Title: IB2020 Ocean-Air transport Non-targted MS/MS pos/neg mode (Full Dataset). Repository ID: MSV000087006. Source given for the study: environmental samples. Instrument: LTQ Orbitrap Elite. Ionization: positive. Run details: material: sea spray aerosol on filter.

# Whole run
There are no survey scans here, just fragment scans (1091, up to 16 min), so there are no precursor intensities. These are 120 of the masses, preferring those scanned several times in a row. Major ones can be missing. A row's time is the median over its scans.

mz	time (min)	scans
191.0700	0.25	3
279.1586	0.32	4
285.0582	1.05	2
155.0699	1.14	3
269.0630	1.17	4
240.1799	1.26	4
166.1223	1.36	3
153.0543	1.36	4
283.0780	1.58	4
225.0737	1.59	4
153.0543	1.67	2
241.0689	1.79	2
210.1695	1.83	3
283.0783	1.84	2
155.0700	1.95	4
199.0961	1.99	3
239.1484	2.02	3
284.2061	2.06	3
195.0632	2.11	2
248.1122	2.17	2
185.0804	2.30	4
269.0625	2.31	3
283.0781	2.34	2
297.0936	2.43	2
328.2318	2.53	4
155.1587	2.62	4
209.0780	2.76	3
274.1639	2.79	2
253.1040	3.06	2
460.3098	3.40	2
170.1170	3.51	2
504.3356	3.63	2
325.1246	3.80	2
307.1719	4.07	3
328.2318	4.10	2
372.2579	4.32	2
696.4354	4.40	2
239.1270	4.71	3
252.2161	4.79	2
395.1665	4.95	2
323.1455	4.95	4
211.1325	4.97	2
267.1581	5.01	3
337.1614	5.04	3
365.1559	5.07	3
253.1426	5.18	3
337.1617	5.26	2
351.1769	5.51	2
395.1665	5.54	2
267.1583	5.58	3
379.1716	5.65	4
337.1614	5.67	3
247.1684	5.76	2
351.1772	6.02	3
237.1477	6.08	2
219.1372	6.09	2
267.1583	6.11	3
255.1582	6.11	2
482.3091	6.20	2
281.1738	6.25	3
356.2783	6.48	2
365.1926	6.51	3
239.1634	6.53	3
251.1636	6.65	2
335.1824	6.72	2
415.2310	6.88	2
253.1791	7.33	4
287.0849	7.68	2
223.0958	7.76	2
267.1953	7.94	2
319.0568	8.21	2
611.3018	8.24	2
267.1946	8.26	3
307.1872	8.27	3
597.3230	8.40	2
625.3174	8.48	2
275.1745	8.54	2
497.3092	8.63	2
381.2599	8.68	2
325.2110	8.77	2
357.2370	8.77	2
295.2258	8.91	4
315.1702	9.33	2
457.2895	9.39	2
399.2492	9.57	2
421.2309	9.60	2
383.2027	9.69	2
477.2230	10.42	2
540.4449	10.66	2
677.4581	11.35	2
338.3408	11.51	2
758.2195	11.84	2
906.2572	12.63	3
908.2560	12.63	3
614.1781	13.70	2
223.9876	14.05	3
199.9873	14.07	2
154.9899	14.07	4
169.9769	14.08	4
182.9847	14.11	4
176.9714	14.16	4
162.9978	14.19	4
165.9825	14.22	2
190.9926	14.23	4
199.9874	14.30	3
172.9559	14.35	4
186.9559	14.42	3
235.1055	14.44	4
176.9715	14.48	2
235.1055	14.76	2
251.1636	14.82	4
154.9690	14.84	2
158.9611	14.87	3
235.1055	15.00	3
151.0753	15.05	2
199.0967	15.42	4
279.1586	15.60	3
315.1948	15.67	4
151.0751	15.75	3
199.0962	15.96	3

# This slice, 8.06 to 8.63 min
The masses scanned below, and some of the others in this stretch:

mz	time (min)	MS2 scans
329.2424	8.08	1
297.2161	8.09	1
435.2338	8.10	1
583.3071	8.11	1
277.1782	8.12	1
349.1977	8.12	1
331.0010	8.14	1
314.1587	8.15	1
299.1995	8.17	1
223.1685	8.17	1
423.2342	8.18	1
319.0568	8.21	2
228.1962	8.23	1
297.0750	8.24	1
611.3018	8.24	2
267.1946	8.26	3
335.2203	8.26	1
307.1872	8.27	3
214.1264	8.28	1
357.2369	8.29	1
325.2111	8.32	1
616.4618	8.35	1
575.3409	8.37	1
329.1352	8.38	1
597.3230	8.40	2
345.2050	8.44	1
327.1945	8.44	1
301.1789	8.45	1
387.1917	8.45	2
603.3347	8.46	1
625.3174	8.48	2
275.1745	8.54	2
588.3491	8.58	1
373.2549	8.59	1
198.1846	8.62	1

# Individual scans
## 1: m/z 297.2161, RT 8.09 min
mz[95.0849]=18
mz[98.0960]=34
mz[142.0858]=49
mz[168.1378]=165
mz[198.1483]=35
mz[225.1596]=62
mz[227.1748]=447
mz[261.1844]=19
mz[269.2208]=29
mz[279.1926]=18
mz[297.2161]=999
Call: Ion C16H29N2O3+, likely [M+H]+ of C16H28N2O3; structure open.
Annotated peaks:
297.2161 C16H29N2O3+ (precursor)
269.2208 C15H29N2O2+
227.1748 C12H23N2O2+
225.1596 C12H21N2O2+
198.1483 C11H20NO2+
168.1378 C10H18NO+
142.0858 C7H12NO2+
98.0960 C6H12N+
95.0849 C7H11+

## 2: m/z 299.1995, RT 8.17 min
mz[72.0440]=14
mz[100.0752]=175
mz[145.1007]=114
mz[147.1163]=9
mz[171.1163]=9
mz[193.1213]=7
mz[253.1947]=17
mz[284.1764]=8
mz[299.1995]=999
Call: Composition C20H27O2+; not identified further.

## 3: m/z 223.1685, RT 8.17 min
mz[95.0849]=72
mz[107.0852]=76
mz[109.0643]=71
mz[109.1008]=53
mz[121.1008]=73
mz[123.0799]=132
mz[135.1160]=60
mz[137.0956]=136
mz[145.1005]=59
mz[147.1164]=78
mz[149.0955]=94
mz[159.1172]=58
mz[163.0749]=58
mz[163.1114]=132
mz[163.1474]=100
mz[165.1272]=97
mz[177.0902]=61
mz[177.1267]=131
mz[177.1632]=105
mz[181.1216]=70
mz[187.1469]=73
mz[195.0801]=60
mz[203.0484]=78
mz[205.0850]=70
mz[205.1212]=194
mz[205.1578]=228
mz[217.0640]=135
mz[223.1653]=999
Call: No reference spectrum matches. Formula: undetermined. Mass differences fit H2O to 205.1578, CH2O2 to 177.1632, C2H6O to 177.1267, C2H4O2 to 163.1474. Low-mass fragments fit 165.1272 C11H17O+, 163.1474 C12H19+, 163.1114 C11H15O+, 149.0955 C10H13O+, 147.1164 C11H15+, 137.0956 C9H13O+, 135.1160 C10H15+, 123.0799 C8H11O+, 121.1008 C9H13+, 109.1008 C8H13+, 109.0643 C7H9O+, 107.0852 C8H11+, 95.0849 C7H11+.

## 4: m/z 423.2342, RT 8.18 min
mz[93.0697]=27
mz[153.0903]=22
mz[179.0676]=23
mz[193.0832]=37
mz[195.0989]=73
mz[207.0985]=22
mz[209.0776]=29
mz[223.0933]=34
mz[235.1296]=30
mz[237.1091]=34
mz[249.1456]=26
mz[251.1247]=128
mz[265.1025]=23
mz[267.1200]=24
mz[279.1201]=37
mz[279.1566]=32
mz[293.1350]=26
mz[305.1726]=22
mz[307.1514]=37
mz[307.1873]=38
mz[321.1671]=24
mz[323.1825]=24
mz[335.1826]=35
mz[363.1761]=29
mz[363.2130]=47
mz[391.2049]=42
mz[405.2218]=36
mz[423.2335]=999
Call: Best ion formula, uncertain: C21H36NaO7+.
Annotated peaks:
423.2335 C21H36NaO7+ (precursor)
405.2218 C21H34NaO6+
363.2130 C19H32NaO5+
363.1761 C18H28NaO6+
335.1826 C17H28NaO5+
323.1825 C16H28NaO5+
307.1873 C16H28NaO4+
305.1726 C18H25O4+
293.1350 C14H22NaO5+
267.1200 C12H20NaO5+
251.1247 C12H20NaO4+
249.1456 C13H22NaO3+
237.1091 C11H18NaO4+
235.1296 C12H20NaO3+
223.0933 C10H16NaO4+
209.0776 C9H14NaO4+
207.0985 C10H16NaO3+
195.0989 C9H16NaO3+
193.0832 C9H14NaO3+
179.0676 C8H12NaO3+
153.0903 C9H13O2+
93.0697 C7H9+

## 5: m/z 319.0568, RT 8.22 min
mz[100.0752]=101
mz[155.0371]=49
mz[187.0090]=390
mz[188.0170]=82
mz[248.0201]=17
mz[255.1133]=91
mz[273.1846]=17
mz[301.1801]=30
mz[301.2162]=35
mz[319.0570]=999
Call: Ion C10H20N2NaO2S3+, likely [M+Na]+ of C10H20N2O2S3; structure open.
Candidates for C10H20N2O2S3 [M+Na]+, with the chance of each:
CCN(CC)C(=O)SSSC(=O)N(CC)CC (in silico) (0.20)
none of these (0.80)
Annotated peaks:
319.0570 C10H20N2NaO2S3+ (precursor)
255.1133 C10H20N2NaO2S+
248.0201 C7H15NNaOS3+
188.0170 C5H11NNaOS2+
100.0752 C5H10NO+

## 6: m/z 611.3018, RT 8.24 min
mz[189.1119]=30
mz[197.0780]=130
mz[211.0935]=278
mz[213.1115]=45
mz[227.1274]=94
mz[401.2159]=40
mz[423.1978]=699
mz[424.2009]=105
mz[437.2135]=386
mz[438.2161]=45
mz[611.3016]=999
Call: Best ion formula, uncertain: C29H48NaO12+.
Annotated peaks:
611.3016 C29H48NaO12+ (precursor)
437.2135 C21H34NaO8+
423.1978 C20H32NaO8+
401.2159 C20H33O8+
227.1274 C12H19O4+
213.1115 C11H17O4+
211.0935 C9H16NaO4+
197.0780 C8H14NaO4+
189.1119 C9H17O4+

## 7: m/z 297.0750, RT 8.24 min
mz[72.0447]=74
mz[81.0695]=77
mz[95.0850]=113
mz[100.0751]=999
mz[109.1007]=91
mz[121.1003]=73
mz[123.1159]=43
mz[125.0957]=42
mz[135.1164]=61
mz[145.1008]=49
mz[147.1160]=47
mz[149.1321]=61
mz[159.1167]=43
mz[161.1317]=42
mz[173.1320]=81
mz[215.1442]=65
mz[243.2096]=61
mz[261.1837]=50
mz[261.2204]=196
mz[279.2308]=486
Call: Comes out with scan 5, and the two masses fit one molecule, C10H20N2O2S3, as [M+Na]+ there and [M+H]+ here. The ion is then C10H21N2O2S3+.
Annotated peaks:
135.1164 C10H15+
125.0957 C8H13O+
123.1159 C9H15+
121.1003 C9H13+
109.1007 C8H13+
100.0751 C5H10NO+
95.0850 C7H11+
81.0695 C6H9+
72.0447 C3H6NO+

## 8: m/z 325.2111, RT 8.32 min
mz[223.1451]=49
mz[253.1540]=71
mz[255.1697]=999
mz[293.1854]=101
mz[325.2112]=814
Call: Best ion formula, uncertain: C17H29N2O4+.
Annotated peaks:
325.2112 C17H29N2O4+ (precursor)
293.1854 C16H25N2O3+
255.1697 C13H23N2O3+
253.1540 C13H21N2O3+

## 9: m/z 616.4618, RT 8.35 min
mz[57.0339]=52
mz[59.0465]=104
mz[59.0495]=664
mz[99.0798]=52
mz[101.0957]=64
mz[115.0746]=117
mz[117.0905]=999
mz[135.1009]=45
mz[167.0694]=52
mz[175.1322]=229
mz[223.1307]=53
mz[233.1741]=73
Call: Tentatively PPG (10), CC(O)COC(C)COC(C)COC(C)COC(C)COC(C)COC(C)COC(C)COC(C)COC(C)CO (C30H62O11, [M+NH4]+).
Candidates for C30H62O11 [M+NH4]+, with the chance of each:
PPG (10), CC(O)COC(C)COC(C)COC(C)COC(C)COC(C)COC(C)COC(C)COC(C)COC(C)CO (0.65)
CC(O)COC(C)COC(C)COC(C)COC(C)COCC(C)OCC(C)OCC(C)OCC(C)OCC(C)O (0.07)
none of these (0.28)
Annotated peaks:
233.1741 C12H25O4+
175.1322 C9H19O3+
167.0694 C9H11O3+
135.1009 C6H15O3+
117.0905 C6H13O2+
115.0746 C6H11O2+
101.0957 C6H13O+
99.0798 C6H11O+
59.0495 C3H7O+
57.0339 C3H5O+

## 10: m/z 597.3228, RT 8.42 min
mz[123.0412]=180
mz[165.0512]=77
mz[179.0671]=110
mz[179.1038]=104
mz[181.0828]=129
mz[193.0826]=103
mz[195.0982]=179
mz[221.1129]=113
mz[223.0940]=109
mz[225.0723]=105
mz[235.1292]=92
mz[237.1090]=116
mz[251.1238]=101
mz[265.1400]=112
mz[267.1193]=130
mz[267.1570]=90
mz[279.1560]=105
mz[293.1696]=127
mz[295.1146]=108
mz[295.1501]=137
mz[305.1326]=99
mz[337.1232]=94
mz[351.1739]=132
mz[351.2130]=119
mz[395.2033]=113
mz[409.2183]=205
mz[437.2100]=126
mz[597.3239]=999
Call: Best ion formula, uncertain: C29H50NaO11+.
Annotated peaks:
597.3239 C29H50NaO11+ (precursor)
409.2183 C20H34NaO7+
395.2033 C19H32NaO7+
351.2130 C18H32NaO5+
337.1232 C15H22NaO7+
295.1501 C14H24NaO5+
295.1146 C13H20NaO6+
279.1560 C14H24NaO4+
267.1570 C15H23O4+
267.1193 C12H20NaO5+
265.1400 C13H22NaO4+
251.1238 C12H20NaO4+
237.1090 C11H18NaO4+
235.1292 C12H20NaO3+
225.0723 C9H14NaO5+
223.0940 C10H16NaO4+
221.1129 C11H18NaO3+
195.0982 C9H16NaO3+
193.0826 C9H14NaO3+
181.0828 C8H14NaO3+
179.1038 C9H16NaO2+
179.0671 C8H12NaO3+
165.0512 C7H10NaO3+
123.0412 C5H8NaO2+

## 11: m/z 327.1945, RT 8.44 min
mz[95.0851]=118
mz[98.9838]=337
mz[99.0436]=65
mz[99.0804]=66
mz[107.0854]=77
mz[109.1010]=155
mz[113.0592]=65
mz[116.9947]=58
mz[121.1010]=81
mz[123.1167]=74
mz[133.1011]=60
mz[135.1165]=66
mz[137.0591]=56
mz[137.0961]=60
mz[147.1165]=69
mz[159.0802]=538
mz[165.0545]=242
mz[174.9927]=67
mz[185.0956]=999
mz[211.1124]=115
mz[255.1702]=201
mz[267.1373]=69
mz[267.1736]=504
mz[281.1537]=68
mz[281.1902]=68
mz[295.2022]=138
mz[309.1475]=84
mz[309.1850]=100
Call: Composition C21H27O3+; not identified further.
Annotated peaks:
267.1736 C19H23O+
267.1373 C18H19O2+
185.0956 C13H13O+
165.0545 C9H9O3+
159.0802 C11H11O+
147.1165 C11H15+
137.0961 C9H13O+
137.0591 C8H9O2+
135.1165 C10H15+
133.1011 C10H13+
123.1167 C9H15+
121.1010 C9H13+
113.0592 C6H9O2+
109.1010 C8H13+
107.0854 C8H11+
99.0804 C6H11O+
99.0436 C5H7O2+
95.0851 C7H11+

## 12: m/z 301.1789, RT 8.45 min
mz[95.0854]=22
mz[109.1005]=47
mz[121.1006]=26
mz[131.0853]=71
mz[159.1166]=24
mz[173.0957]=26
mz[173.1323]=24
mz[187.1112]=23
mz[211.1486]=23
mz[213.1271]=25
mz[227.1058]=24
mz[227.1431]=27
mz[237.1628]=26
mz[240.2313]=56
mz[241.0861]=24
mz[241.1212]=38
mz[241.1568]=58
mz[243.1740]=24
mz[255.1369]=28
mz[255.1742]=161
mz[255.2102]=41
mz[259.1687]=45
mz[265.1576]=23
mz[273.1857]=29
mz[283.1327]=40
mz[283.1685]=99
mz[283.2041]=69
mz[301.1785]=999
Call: Composition C19H25O3+; not identified further.
Annotated peaks:
301.1785 C19H25O3+ (precursor)
283.1685 C19H23O2+
265.1576 C19H21O+
259.1687 C17H23O2+
255.1369 C17H19O2+
243.1740 C17H23O+
241.1568 C17H21O+
241.1212 C16H17O2+
237.1628 C18H21+
227.1058 C15H15O2+
213.1271 C15H17O+
187.1112 C13H15O+
173.1323 C13H17+
173.0957 C12H13O+
159.1166 C12H15+
131.0853 C10H11+
121.1006 C9H13+
109.1005 C8H13+
95.0854 C7H11+

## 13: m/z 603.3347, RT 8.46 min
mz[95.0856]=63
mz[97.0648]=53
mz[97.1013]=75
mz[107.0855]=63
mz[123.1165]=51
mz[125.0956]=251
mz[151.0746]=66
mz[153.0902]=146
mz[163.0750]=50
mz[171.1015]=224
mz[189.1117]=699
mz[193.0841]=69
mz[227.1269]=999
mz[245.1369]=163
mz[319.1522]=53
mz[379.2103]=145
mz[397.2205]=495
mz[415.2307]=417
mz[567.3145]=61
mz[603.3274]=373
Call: Best ion formula, uncertain: C30H51O12+.
Annotated peaks:
567.3145 C30H47O10+
415.2307 C21H35O8+
397.2205 C21H33O7+
379.2103 C21H31O6+
319.1522 C18H23O5+
245.1369 C12H21O5+
227.1269 C12H19O4+
189.1117 C9H17O4+
171.1015 C9H15O3+
163.0750 C10H11O2+
153.0902 C9H13O2+
151.0746 C9H11O2+
125.0956 C8H13O+
123.1165 C9H15+
107.0855 C8H11+
97.1013 C7H13+
97.0648 C6H9O+
95.0856 C7H11+

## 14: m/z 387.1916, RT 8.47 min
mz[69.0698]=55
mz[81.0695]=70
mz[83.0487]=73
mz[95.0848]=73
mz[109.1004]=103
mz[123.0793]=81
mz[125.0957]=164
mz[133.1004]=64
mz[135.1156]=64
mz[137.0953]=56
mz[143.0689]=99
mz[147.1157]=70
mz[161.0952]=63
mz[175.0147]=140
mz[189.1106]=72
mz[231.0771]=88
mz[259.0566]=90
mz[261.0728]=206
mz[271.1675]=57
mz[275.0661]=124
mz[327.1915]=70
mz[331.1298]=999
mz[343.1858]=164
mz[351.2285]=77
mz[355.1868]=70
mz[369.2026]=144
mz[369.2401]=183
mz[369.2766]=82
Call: Best ion formula, uncertain: C21H27N2O5+. This scan alone may not settle the call.

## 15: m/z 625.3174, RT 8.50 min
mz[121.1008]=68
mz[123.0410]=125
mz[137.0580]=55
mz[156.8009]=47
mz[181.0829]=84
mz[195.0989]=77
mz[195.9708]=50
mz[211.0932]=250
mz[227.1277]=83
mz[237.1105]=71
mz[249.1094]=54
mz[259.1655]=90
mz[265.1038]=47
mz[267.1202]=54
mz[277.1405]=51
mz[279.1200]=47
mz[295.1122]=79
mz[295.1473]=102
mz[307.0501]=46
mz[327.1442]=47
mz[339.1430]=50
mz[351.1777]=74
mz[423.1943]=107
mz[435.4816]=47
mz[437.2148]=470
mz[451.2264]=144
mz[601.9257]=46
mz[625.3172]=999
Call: Best ion formula, uncertain: C30H50NaO12+. This scan alone may not settle the call.
Annotated peaks:
625.3172 C30H50NaO12+ (precursor)
437.2148 C23H33O8+
351.1777 C19H27O6+
339.1430 C17H23O7+
295.1473 C23H19+
279.1200 C13H20NaO5+
277.1405 C14H22NaO4+
265.1038 C12H18NaO5+
259.1655 C15H24NaO2+
249.1094 C12H18NaO4+
237.1105 C13H17O4+
227.1277 C12H19O4+
211.0932 C9H16NaO4+
195.0989 C9H16NaO3+
181.0829 C8H14NaO3+
123.0410 C5H8NaO2+
121.1008 C9H13+

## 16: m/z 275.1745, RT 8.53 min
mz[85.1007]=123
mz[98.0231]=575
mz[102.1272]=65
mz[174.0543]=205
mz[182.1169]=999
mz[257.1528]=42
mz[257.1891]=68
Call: Ion C16H23N2O2+, likely [M+H]+ of C16H22N2O2; structure open. Class: Benzene and substituted derivatives.
Annotated peaks:
182.1169 C10H16NO2+
174.0543 C10H8NO2+
102.1272 C6H16N+
98.0231 C4H4NO2+
85.1007 C6H13+

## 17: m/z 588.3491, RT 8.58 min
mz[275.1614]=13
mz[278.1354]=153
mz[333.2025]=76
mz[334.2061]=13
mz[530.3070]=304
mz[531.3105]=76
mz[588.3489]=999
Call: Best ion formula, uncertain: C31H51NNaO8+.
Annotated peaks:
588.3489 C31H51NNaO8+ (precursor)
530.3070 C28H45NNaO7+
333.2025 C18H30NaO4+
278.1354 C13H21NNaO4+
275.1614 C15H24NaO3+

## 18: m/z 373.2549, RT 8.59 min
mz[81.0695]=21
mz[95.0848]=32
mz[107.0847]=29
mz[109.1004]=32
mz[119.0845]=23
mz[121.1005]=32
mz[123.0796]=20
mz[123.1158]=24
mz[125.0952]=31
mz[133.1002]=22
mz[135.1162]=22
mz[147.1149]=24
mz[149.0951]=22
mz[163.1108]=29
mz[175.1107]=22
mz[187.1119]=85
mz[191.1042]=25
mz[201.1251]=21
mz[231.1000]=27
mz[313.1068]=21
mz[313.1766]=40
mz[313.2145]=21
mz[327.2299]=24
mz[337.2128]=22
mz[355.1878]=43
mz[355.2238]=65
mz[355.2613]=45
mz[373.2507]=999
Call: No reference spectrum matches. Formula: undetermined. Low-mass fragments fit 163.1108 C11H15O+, 149.0951 C10H13O+, 135.1162 C10H15+, 133.1002 C10H13+, 125.0952 C8H13O+, 123.1158 C9H15+, 123.0796 C8H11O+, 121.1005 C9H13+, 119.0845 C9H11+, 109.1004 C8H13+, 107.0847 C8H11+, 95.0848 C7H11+, 81.0695 C6H9+.

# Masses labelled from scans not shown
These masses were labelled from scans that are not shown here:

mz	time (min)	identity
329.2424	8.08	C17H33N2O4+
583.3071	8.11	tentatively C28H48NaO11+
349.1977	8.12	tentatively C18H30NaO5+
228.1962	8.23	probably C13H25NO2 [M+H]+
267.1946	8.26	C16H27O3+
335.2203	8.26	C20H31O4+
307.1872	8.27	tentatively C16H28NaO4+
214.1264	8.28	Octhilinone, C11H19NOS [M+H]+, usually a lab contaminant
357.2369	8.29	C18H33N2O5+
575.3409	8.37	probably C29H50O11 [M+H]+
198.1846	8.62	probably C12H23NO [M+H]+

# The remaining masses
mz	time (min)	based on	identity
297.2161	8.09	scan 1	probably C16H28N2O3 [M+H]+
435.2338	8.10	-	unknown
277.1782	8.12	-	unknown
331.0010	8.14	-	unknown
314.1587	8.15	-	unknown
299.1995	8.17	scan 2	probably C20H27O2+
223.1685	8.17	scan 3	unknown
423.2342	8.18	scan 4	tentatively C21H36NaO7+
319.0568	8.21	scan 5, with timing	probably [M+Na]+ of the molecule that gives 297.0750 (C10H20N2O2S3)
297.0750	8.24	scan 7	probably C10H20N2O2S3 [M+H]+
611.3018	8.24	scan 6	tentatively C29H48NaO12+
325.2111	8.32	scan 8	tentatively C17H29N2O4+
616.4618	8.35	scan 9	tentatively PPG (10), C30H62O11 [M+NH4]+, usually a lab contaminant
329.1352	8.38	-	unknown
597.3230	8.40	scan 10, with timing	probably [M+Na]+ of the molecule that gives 575.3409 (C29H50O11)
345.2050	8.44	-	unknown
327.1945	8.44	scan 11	C21H27O3+
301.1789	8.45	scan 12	C19H25O3+
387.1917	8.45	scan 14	tentatively C21H27N2O5+
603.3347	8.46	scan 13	tentatively C30H51O12+
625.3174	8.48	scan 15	tentatively C30H50NaO12+
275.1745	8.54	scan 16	probably C16H22N2O2 [M+H]+
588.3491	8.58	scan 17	tentatively C31H51NNaO8+
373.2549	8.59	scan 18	unknown

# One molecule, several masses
- At 8.24 min, 2 masses probably come from one molecule, C10H20N2O2S3: 297.0750 [M+H]+ and 319.0568 [M+Na]+.
- At 8.37 min, 2 masses probably come from one molecule, C29H50O11: 575.3409 [M+H]+ and 597.3230 [M+Na]+.